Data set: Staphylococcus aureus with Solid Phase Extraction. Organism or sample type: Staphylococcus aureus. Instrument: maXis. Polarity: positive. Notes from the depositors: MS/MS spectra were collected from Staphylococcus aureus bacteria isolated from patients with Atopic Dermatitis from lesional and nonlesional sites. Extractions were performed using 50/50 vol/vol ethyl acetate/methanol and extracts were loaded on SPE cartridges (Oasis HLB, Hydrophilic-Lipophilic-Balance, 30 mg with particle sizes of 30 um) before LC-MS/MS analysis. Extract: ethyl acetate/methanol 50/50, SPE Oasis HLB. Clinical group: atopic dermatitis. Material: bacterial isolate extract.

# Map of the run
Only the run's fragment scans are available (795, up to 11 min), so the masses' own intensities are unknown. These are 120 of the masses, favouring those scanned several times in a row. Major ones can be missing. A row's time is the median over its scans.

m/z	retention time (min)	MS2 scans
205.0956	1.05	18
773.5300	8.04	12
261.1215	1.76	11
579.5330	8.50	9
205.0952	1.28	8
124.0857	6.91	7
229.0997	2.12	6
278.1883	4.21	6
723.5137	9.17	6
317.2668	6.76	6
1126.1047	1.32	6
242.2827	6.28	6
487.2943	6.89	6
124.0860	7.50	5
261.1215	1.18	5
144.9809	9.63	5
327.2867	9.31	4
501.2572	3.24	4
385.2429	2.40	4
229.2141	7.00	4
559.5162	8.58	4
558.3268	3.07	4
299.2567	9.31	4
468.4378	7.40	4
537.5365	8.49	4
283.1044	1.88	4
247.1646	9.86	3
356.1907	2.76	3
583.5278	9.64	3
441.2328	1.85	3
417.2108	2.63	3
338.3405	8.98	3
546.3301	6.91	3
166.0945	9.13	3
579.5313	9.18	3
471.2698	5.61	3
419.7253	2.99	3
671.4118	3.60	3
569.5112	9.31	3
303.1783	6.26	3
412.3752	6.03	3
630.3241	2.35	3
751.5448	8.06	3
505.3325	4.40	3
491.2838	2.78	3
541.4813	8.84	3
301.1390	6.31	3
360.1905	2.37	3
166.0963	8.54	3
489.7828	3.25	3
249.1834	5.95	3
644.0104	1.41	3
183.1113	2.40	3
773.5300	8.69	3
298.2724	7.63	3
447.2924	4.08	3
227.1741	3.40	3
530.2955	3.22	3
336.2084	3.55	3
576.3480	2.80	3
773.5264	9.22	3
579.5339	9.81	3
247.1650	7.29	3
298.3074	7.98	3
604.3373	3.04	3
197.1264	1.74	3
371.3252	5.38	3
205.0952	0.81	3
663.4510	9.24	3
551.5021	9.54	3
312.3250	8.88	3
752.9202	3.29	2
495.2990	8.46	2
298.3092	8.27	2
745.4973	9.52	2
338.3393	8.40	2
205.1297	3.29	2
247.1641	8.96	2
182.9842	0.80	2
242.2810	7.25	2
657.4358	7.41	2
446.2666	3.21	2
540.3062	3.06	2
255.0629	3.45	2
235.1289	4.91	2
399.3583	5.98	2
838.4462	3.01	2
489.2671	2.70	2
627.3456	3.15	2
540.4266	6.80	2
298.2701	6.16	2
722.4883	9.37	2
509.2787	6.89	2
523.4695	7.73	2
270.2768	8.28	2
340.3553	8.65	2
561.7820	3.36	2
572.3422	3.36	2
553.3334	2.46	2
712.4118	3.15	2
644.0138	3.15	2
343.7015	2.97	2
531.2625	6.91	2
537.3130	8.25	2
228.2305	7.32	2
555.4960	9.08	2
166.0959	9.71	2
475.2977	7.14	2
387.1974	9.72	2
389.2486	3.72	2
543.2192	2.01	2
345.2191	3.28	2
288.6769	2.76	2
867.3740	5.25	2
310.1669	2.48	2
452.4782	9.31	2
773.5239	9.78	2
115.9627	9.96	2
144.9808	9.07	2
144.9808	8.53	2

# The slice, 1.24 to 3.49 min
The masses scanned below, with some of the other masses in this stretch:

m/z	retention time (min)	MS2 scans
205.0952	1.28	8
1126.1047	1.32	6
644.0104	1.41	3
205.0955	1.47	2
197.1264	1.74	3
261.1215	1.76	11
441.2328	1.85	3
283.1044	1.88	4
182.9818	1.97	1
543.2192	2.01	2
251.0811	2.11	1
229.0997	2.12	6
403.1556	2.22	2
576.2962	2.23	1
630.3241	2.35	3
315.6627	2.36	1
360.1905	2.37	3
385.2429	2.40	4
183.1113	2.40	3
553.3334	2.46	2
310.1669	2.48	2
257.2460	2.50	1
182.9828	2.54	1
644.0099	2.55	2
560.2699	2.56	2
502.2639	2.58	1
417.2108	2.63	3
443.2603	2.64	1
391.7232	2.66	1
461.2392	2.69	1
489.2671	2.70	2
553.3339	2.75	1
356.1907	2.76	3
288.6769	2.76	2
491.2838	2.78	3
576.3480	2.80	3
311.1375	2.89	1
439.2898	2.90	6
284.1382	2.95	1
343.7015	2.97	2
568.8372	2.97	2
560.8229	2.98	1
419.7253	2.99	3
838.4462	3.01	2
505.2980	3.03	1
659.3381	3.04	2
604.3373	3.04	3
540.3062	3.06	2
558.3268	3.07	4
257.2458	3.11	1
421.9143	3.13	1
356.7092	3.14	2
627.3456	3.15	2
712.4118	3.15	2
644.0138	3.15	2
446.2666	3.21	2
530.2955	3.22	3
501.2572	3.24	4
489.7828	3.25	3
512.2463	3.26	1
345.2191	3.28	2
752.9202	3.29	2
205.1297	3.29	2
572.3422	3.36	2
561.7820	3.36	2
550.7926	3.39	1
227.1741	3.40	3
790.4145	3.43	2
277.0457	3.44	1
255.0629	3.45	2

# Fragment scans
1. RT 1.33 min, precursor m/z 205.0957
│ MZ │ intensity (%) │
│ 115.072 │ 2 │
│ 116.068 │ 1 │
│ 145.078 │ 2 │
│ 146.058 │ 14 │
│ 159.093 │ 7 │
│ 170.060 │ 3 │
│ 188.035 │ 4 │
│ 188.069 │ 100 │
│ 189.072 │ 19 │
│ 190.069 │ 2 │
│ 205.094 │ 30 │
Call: Composition C11H13N2O2+; not identified further. Likely class: Indoles and derivatives.
Annotated peaks: 205.094 = C11H13N2O2+ (precursor) | 188.069 = C11H10NO2+ (loss of NH3) | 159.093 = C10H11N2+ (loss of CH2O2) | 146.058 = C9H8NO+ (loss of C2H5NO)

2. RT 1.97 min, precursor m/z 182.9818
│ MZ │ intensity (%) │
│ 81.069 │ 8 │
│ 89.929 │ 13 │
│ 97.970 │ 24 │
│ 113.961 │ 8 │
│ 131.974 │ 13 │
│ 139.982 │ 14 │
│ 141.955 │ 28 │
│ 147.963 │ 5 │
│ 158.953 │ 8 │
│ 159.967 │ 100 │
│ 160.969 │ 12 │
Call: Likely inorganic or metal-containing ion.

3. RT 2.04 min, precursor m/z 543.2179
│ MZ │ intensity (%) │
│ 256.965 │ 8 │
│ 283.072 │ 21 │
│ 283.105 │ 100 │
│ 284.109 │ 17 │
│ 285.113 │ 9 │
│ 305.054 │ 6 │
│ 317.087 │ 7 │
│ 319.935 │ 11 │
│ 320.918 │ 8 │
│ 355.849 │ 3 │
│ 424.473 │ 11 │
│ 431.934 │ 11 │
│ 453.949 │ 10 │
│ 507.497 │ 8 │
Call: Composition C28H32N4NaO6+; not identified further.

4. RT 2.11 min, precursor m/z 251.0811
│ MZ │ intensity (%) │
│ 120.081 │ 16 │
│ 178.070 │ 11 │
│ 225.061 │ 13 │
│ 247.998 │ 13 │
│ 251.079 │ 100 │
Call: C10H16N2NaO2S+; most likely C10H16N2O2S as [M+Na]+. No structure assigned. This ion alone may not settle the call.
Annotated peaks: 251.079 = C10H16N2NaO2S+ (precursor) | 120.081 = C8H10N+

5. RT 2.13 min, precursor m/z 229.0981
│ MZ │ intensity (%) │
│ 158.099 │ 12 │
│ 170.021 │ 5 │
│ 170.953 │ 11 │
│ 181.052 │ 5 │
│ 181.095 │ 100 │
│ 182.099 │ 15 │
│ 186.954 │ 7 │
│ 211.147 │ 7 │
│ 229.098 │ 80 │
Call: Elutes with scan 4, and together they fit one molecule, C10H16N2O2S, as [M+Na]+ there and [M+H]+ here. That would make the ion C10H17N2O2S+.
Annotated peaks: 229.098 = C10H17N2O2S+ (precursor) | 181.095 = C9H13N2O2+ (loss of CH4S) | 158.099 = C8H16NS+ (loss of C2HNO2)
Structure candidates for C10H16N2O2S [M+H]+, most likely first: 0.25 cyclo(methionylpropyl), CSCCC1NC(=O)C2CCCN2C1=O | 0.06 CSCCc1ncc(C(C)C)n(O)c1=O | 0.69 other

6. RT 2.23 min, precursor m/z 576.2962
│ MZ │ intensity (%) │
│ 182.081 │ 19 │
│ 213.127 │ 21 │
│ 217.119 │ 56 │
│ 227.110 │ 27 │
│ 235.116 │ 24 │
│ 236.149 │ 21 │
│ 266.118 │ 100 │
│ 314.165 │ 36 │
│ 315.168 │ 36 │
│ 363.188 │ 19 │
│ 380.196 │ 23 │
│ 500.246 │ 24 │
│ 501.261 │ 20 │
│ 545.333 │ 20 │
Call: Losses from the precursor: C2H5NO2 to 501.261. Candidate ion formulas, none certain: C27H46NO12+, score 0.10. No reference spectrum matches.

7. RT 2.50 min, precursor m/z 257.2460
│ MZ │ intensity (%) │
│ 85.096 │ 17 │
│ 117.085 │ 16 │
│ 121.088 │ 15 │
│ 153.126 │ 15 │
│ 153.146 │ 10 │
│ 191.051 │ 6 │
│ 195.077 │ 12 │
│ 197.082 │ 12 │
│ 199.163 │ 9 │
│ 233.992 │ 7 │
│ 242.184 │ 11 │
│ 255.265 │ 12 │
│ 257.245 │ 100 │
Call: Tentative composition C16H33O2+. A better scan would help confirm this.

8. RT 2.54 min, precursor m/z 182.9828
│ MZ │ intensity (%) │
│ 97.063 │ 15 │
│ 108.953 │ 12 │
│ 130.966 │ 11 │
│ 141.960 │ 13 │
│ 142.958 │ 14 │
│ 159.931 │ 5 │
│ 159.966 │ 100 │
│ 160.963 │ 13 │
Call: Likely inorganic or metal-containing ion.

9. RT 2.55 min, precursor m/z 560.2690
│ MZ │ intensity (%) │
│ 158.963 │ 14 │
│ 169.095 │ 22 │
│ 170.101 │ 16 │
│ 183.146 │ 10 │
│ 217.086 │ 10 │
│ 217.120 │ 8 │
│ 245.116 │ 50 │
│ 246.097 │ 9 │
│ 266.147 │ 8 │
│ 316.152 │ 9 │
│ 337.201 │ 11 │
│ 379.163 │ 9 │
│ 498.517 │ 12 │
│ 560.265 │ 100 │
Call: [M+H]+ of C27H37N5O8; probably CC(N)C(=O)N1CCCC1C(=O)NC(Cc1ccccc1)C(=O)N1CCCC1C(=O)NC(CCC(=O)O)C(=O)O or a near isomer. A better scan would help confirm this.
Annotated peaks: 560.265 = C27H38N5O8+ (precursor) | 245.116 = C15H17O3+ | 217.120 = C14H17O2+ | 217.086 = C13H13O3+ | 170.101 = C6H12N5O+

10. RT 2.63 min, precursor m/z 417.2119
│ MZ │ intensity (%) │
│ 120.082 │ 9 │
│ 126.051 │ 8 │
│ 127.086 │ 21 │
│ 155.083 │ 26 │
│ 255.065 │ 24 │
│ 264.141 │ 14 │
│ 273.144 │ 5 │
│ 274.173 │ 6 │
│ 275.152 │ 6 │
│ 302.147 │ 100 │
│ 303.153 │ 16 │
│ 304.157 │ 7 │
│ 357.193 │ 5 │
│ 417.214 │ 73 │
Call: C21H29N4O5+; most likely C21H28N4O5 as [M+H]+. No structure assigned. Likely class: Polypeptides.
Annotated peaks: 417.214 = C21H29N4O5+ (precursor) | 357.193 = C19H25N4O3+ (loss of C2H4O2) | 302.147 = C16H20N3O3+ | 274.173 = C12H24N3O4+ | 273.144 = C12H21N2O5+ | 255.065 = C15H11O4+ | 155.083 = C7H11N2O2+ | 127.086 = C6H11N2O+ | 120.082 = C8H10N+
Structure candidates for C21H28N4O5 [M+H]+, most likely first: 0.16 NCC(=O)N1CCCC1C(=O)NC(Cc1ccccc1)C(=O)N1CCCC1C(=O)O (in silico) | 0.84 other

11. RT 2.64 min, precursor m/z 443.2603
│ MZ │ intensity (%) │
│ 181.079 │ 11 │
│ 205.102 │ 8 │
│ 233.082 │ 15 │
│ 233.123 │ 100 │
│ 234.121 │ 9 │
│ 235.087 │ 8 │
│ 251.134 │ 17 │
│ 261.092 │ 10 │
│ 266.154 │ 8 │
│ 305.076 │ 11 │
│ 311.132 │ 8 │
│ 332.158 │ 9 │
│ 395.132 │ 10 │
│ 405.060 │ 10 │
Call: Composition C22H36N4NaO4+; not identified further. A better scan would help confirm this.
Annotated peaks: 311.132 = C16H20N2NaO3+ | 261.092 = C10H14N4NaO3+ | 251.134 = C11H20N2NaO3+ | 235.087 = C15H11N2O+ | 205.102 = C16H13+

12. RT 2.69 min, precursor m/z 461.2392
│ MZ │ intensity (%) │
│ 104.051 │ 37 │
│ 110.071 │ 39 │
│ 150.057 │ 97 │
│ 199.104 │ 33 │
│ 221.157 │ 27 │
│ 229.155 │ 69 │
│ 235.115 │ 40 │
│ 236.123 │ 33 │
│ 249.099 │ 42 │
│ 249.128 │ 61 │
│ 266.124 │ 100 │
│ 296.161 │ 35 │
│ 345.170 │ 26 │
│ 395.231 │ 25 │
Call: C20H37N4O6S+; most likely C20H36N4O6S as [M+H]+. No structure assigned. Likely class: Carboxylic acids and derivatives. A better scan would help confirm this.
Annotated peaks: 229.155 = C11H21N2O3+ | 221.157 = C11H25O2S+ | 199.104 = C4H15N4O5+ | 150.057 = C5H12NO2S+ | 110.071 = C5H8N3+ | 104.051 = C4H10NS+
Structure candidates for C20H36N4O6S [M+H]+, most likely first: 0.10 CCC(C)C(NC(=O)C1CCCN1C(=O)C(CCSC)NC(=O)C(N)C(C)O)C(=O)O (in silico) | 0.05 CSCCC(NC(=O)C(N)C(C)O)C(=O)N1CCCC1C(=O)NC(CC(C)C)C(=O)O (in silico) | 0.85 other

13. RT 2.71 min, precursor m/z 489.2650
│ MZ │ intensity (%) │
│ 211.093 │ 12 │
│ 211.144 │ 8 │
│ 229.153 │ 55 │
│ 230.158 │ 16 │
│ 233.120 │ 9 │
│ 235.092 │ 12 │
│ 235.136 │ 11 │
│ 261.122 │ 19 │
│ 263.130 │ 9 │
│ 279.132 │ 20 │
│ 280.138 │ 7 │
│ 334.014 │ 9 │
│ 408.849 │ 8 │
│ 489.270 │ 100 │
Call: [M+H]+ of C25H36N4O6; a weak lead is CC(C)CC(N)C(=O)N1CCCC1C(=O)NC(Cc1ccc(O)cc1)C(=O)N1CCCC1C(=O)O or something close to it. A better scan would help confirm this.
Annotated peaks: 489.270 = C25H37N4O6+ (precursor) | 279.132 = C14H19N2O4+ | 263.130 = C16H15N4+ | 261.122 = C14H17N2O3+ | 235.092 = C8H15N2O6+ | 229.153 = C11H21N2O3+ | 211.144 = C11H19N2O2+ | 211.093 = C6H15N2O6+
Structure candidates for C25H36N4O6 [M+H]+, most likely first: 0.24 CC(C)CC(N)C(=O)N1CCCC1C(=O)NC(Cc1ccc(O)cc1)C(=O)N1CCCC1C(=O)O | 0.04 CCC(C)C(N)C(=O)N1CCCC1C(=O)NC(Cc1ccc(O)cc1)C(=O)N1CCCC1C(=O)O (in silico) | 0.72 other

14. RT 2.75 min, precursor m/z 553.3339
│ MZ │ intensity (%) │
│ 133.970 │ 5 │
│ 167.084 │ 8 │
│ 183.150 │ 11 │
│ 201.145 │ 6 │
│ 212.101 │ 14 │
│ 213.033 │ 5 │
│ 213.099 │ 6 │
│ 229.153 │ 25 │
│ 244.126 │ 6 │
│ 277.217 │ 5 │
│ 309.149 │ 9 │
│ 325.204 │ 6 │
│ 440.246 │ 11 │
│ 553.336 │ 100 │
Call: C26H45N6O7+; most likely C26H44N6O7 as [M+H]+. No structure assigned. A better scan would help confirm this.
Annotated peaks: 553.336 = C26H45N6O7+ (precursor) | 440.246 = C20H34N5O6+ | 325.204 = C12H29N4O6+ | 309.149 = C9H21N6O6+ | 277.217 = C18H29O2+ | 229.153 = C11H21N2O3+ | 212.101 = C9H14N3O3+ | 201.145 = C7H17N6O+ | 183.150 = C10H19N2O+ | 167.084 = C13H11+ | 133.970 = C2NO6+

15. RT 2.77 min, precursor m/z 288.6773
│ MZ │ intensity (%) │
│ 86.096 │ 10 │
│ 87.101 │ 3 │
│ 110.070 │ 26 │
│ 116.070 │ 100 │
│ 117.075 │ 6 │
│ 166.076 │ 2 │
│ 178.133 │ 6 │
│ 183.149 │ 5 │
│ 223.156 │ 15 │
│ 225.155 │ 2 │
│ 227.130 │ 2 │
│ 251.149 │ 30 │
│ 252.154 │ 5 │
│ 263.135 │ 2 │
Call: By mass alone: 86.096 C5H12N+. No formula scored well. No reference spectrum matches.

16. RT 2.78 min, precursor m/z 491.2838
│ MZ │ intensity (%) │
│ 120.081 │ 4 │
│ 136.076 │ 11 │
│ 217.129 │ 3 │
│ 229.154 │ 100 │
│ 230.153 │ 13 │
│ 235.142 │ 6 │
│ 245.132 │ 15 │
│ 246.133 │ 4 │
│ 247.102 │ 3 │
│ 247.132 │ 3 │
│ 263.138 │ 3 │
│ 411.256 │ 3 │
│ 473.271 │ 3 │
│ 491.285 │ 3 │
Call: C25H39N4O6+; most likely C25H38N4O6 as [M+H]+. No structure assigned. Likely class: Carboxylic acids and derivatives.
Annotated peaks: 491.285 = C25H39N4O6+ (precursor) | 245.132 = C19H17+ | 235.142 = C13H19N2O2+ | 230.153 = C15H20NO+ | 229.154 = C11H21N2O3+ | 136.076 = C8H10NO+ | 120.081 = C8H10N+
Structure candidates for C25H38N4O6 [M+H]+, most likely first: 0.36 tyrosyl-l-valyl-l-prolyl-l-leucine, CC(C)CC(NC(=O)C1CCCN1C(=O)C(NC(=O)C(N)Cc1ccc(O)cc1)C(C)C)C(=O)O | 0.10 CCC(C)C(NC(=O)C1CCCN1C(=O)C(NC(=O)C(N)Cc1ccc(O)cc1)C(C)C)C(=O)O (in silico) | 0.54 other

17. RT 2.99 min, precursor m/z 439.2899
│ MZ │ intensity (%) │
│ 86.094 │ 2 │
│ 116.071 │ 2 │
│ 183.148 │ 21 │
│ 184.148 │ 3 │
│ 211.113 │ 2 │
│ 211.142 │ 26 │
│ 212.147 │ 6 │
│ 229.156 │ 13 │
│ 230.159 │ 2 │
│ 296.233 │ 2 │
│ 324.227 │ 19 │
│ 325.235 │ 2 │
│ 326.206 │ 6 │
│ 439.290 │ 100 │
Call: C22H39N4O5+; most likely C22H38N4O5 as [M+H]+. No structure assigned. Likely class: Polypeptides.
Annotated peaks: 439.290 = C22H39N4O5+ (precursor) | 324.227 = C17H30N3O3+ | 211.142 = C11H19N2O2+ | 211.113 = C15H15O+ | 183.148 = C10H19N2O+ | 116.071 = C5H10NO2+
Structure candidates for C22H38N4O5 [M+H]+, most likely first: 0.07 CC(C)CC(N)C(=O)N1CCCC1C(=O)NC(CC(C)C)C(=O)N1CCCC1C(=O)O (in silico) | 0.04 CCC(C)C(N)C(=O)N1CCCC1C(=O)NC(CC(C)C)C(=O)N1CCCC1C(=O)O (in silico) | 0.03 CCC(C)C(NC(=O)C1CCCN1C(=O)C(N)CC(C)C)C(=O)N1CCCC1C(=O)O (in silico) | 0.86 other

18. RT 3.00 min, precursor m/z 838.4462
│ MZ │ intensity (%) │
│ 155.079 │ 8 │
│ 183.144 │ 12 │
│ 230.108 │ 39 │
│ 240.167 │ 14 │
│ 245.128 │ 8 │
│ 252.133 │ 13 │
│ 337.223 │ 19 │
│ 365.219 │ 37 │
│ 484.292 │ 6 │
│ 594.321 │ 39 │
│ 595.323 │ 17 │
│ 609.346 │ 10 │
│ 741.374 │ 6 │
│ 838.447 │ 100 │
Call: C41H60N9O10+; most likely C41H59N9O10 as [M+H]+. No structure assigned. Likely class: Peptidomimetics.
Structure candidates for C41H59N9O10 [M+H]+, most likely first: 0.52 CCC(C)C(NC(=O)C1CCCN1C(=O)CNC(=O)C1CCCN1C(=O)C(Cc1ccccc1)NC(=O)C1CCCN1)C(=O)N1CCCC1C(=O)NC(CC(N)=O)C(=O)O | 0.05 CC(C)CC(NC(=O)C1CCCN1C(=O)CNC(=O)C1CCCN1C(=O)C(Cc1ccccc1)NC(=O)C1CCCN1)C(=O)N1CCCC1C(=O)NC(CC(N)=O)C(=O)O (in silico) | 0.43 other

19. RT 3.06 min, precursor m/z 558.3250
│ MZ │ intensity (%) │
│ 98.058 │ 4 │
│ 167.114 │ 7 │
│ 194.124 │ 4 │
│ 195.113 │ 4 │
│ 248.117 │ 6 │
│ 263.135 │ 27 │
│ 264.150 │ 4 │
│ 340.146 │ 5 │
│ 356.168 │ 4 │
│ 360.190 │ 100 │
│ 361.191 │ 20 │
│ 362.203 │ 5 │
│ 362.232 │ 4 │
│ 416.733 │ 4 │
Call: [M+H]+ of C29H43N5O6; a weak lead is CC(C)C(N)C(=O)NC(C(=O)N1CCCC1C(=O)N1CCCC1C(=O)NC(Cc1ccccc1)C(=O)O)C(C)C or something close to it. A better scan would help confirm this.
Annotated peaks: 340.146 = C15H22N3O6+ | 263.135 = C9H19N4O5+ | 248.117 = C16H14N3+ | 195.113 = C10H15N2O2+ | 167.114 = C4H15N4O3+

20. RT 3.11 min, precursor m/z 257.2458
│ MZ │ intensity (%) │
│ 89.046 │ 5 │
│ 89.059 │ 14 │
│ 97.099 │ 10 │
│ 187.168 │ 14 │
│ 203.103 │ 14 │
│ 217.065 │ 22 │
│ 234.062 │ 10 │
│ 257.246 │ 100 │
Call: Tentative composition C16H33O2+. A better scan would help confirm this.

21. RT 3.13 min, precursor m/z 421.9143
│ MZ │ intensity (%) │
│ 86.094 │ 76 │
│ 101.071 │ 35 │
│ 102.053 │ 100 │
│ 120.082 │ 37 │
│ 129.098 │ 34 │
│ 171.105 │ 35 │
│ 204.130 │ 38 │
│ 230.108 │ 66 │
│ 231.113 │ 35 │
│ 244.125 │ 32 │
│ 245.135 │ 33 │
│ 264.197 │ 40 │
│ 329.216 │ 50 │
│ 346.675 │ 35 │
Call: By mass alone: 102.053 C4H8NO2+, 101.071 C4H9N2O+. No formula scored well. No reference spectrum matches.

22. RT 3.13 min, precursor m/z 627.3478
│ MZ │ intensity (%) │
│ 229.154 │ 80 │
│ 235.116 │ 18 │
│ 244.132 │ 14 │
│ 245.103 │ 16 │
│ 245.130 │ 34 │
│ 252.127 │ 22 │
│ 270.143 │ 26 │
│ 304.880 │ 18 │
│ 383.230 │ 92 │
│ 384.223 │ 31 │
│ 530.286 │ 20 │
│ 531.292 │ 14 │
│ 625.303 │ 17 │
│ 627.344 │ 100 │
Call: C32H47N6O7+; most likely C32H46N6O7 as [M+H]+. No structure assigned.
Annotated peaks: 627.344 = C32H47N6O7+ (precursor) | 530.286 = C28H40N3O7+ (loss of C4H7N3) | 252.127 = C7H18N5O5+ | 244.132 = C15H18NO2+ | 229.154 = C11H21N2O3+
Structure candidates for C32H46N6O7 [M+H]+, most likely first: 0.48 Isoleucine, L-prolyl-phenylalanyl-prolylglycyl-prolyl-, CCC(C)C(NC(=O)C1CCCN1C(=O)CNC(=O)C1CCCN1C(=O)C(Cc1ccccc1)NC(=O)C1CCCN1)C(=O)O | 0.52 other

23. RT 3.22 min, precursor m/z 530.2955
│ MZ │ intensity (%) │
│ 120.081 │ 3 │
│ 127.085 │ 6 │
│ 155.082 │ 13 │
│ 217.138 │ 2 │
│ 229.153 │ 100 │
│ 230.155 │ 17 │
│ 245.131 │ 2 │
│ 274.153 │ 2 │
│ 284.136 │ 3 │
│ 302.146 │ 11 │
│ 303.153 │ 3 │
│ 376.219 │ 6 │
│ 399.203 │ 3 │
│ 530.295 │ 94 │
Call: C27H40N5O6+; most likely C27H39N5O6 as [M+H]+. No structure assigned. Likely class: Polypeptides.
Annotated peaks: 530.295 = C27H40N5O6+ (precursor) | 229.153 = C11H21N2O3+ | 155.082 = C7H11N2O2+ | 127.085 = C6H11N2O+
Structure candidates for C27H39N5O6 [M+H]+, most likely first: 0.45 CCC(C)C(NC(=O)C1CCCN1C(=O)C(Cc1ccccc1)NC(=O)C1CCCN1C(=O)CN)C(=O)O | 0.14 CC(C)CC(NC(=O)C1CCCN1C(=O)C(Cc1ccccc1)NC(=O)C1CCCN1C(=O)CN)C(=O)O | 0.41 other

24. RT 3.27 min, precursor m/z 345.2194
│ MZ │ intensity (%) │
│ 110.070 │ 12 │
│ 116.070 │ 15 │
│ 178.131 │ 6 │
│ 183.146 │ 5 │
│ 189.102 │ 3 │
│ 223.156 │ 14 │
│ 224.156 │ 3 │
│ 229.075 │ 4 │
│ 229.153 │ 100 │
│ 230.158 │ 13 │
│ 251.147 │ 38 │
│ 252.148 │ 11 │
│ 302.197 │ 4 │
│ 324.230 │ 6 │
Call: By mass alone: 116.070 C5H10NO2+. Candidate ion formulas, none certain: C17H33N2O3S+, score 0.12. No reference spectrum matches.

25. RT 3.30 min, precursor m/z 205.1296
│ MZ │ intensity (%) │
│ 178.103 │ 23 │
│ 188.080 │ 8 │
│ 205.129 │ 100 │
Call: Tentative composition C10H18N2NaO+. A better scan would help confirm this.

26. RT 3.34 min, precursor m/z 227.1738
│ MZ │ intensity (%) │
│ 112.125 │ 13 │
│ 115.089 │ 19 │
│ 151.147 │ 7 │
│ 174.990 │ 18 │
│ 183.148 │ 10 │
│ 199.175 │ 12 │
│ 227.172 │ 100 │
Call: Composition C12H23N2O2+; not identified further. A better scan would help confirm this.

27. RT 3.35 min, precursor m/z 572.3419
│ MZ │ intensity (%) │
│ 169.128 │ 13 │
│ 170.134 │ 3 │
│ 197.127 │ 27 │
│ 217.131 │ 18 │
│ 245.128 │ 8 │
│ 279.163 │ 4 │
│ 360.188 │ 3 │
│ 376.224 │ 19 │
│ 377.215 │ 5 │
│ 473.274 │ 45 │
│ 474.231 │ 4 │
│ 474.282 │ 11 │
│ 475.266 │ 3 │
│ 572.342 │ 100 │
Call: [M+H]+ of C30H45N5O6; a weak lead is CC(C)CC(NC(=O)C(Cc1ccccc1)NC(=O)C1CCCN1C(=O)C1CCCN1C(=O)C(N)C(C)C)C(=O)O or something close to it.
Annotated peaks: 572.342 = C30H46N5O6+ (precursor) | 475.266 = C28H35N4O3+ | 474.231 = C23H32N5O6+ (loss of C7H14) | 473.274 = C25H37N4O5+ (loss of C5H9NO) | 377.215 = C19H29N4O4+ | 279.163 = C10H23N4O5+ | 245.128 = C14H17N2O2+ | 197.127 = C10H17N2O2+

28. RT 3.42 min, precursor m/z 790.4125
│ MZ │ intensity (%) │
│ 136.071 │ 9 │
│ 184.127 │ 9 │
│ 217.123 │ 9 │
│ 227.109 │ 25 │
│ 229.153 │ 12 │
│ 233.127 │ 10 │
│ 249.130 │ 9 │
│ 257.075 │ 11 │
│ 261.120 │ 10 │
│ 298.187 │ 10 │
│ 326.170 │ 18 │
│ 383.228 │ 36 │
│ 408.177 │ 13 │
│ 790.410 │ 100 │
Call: [M+H]+ of C41H55N7O9; a weak lead is CCC(C)C(NC(=O)C1CCCN1C(=O)CNC(=O)C1CCCN1C(=O)C(Cc1ccccc1)NC(=O)C1CCCN1C(=O)C(N)Cc1ccc(O)cc1)C(=O)O or something close to it.
Annotated peaks: 790.410 = C41H56N7O9+ (precursor) | 233.127 = C13H17N2O2+ | 229.153 = C11H21N2O3+ | 217.123 = C14H17O2+ | 136.071 = C3H10N3O3+

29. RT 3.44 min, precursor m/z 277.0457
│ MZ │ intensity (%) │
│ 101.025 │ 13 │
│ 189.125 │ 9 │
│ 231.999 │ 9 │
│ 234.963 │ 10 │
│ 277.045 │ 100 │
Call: Composition C15H10NaO4+; not identified further. This ion alone may not settle the call.

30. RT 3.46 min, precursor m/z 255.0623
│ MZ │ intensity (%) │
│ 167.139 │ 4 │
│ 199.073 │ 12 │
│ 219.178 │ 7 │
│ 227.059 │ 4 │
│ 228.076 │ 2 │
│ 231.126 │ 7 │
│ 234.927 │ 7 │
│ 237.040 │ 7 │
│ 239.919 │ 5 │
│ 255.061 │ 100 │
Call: Composition C15H11O4+; not identified further. A better scan would help confirm this.

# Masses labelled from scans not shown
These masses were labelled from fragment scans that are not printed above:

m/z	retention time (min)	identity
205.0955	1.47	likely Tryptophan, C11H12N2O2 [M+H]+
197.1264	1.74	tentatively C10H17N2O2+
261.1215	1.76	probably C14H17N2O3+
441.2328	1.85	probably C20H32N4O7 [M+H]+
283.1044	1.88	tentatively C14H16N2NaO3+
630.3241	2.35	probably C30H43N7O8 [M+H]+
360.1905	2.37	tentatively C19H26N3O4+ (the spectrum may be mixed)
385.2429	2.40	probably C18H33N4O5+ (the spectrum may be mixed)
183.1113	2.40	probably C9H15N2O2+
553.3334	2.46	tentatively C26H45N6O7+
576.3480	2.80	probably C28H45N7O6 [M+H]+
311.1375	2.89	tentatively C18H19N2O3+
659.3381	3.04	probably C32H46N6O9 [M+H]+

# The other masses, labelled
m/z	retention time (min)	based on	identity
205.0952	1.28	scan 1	C11H13N2O2+
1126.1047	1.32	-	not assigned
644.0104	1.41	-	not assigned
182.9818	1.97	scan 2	probably an inorganic or metal-containing ion
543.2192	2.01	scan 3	C28H32N4NaO6+
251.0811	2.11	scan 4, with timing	probably [M+Na]+ of the molecule that gives 229.0997 (C10H16N2O2S)
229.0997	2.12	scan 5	probably C10H16N2O2S [M+H]+
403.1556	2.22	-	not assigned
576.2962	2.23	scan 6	not assigned
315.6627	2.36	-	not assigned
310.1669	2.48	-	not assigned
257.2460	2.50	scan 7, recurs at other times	tentatively C16H33O2+ (perhaps background, or a peak's tail)
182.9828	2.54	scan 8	probably an inorganic or metal-containing ion
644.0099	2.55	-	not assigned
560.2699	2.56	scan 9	likely CC(N)C(=O)N1CCCC1C(=O)NC(Cc1ccccc1)C(=O)N1CCCC1C(=O)NC(CCC(=O)O)C(=O)O or an isomer, C27H37N5O8 [M+H]+
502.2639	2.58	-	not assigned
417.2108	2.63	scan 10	probably C21H28N4O5 [M+H]+
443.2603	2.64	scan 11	probably C22H36N4NaO4+
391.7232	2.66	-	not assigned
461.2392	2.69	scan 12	probably C20H36N4O6S [M+H]+
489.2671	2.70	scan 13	tentatively CC(C)CC(N)C(=O)N1CCCC1C(=O)NC(Cc1ccc(O)cc1)C(=O)N1CCCC1C(=O)O or an isomer, C25H36N4O6 [M+H]+
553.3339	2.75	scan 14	probably C26H44N6O7 [M+H]+
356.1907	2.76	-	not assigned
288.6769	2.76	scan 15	not assigned
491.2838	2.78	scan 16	probably C25H38N4O6 [M+H]+
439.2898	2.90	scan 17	probably C22H38N4O5 [M+H]+
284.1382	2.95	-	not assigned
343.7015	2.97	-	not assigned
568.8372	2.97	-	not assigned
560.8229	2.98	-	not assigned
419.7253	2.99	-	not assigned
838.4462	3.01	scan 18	probably C41H59N9O10 [M+H]+
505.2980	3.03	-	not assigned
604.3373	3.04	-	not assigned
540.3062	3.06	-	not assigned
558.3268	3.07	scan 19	tentatively CC(C)C(N)C(=O)NC(C(=O)N1CCCC1C(=O)N1CCCC1C(=O)NC(Cc1ccccc1)C(=O)O)C(C)C or an isomer, C29H43N5O6 [M+H]+
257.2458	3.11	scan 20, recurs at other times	tentatively C16H33O2+ (perhaps background, or a peak's tail)
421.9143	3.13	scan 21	not assigned
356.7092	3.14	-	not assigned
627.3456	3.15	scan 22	probably C32H46N6O7 [M+H]+
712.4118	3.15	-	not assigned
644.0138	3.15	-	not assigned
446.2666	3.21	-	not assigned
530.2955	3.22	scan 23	probably C27H39N5O6 [M+H]+
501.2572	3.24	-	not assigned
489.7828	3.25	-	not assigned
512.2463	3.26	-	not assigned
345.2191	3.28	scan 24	not assigned
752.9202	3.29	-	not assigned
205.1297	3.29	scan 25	tentatively C10H18N2NaO+
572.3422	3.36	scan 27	tentatively CC(C)CC(NC(=O)C(Cc1ccccc1)NC(=O)C1CCCN1C(=O)C1CCCN1C(=O)C(N)C(C)C)C(=O)O or an isomer, C30H45N5O6 [M+H]+
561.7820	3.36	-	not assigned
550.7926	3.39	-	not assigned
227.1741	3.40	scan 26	probably C12H23N2O2+
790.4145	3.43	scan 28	tentatively CCC(C)C(NC(=O)C1CCCN1C(=O)CNC(=O)C1CCCN1C(=O)C(Cc1ccccc1)NC(=O)C1CCCN1C(=O)C(N)Cc1ccc(O)cc1)C(=O)O or an isomer, C41H55N7O9 [M+H]+
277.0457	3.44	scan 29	probably C15H10NaO4+
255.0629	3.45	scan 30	probably C15H11O4+

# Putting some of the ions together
- At 2.12 min, 2 masses probably come from one molecule, C10H16N2O2S: 229.0997 [M+H]+ and 251.0811 [M+Na]+.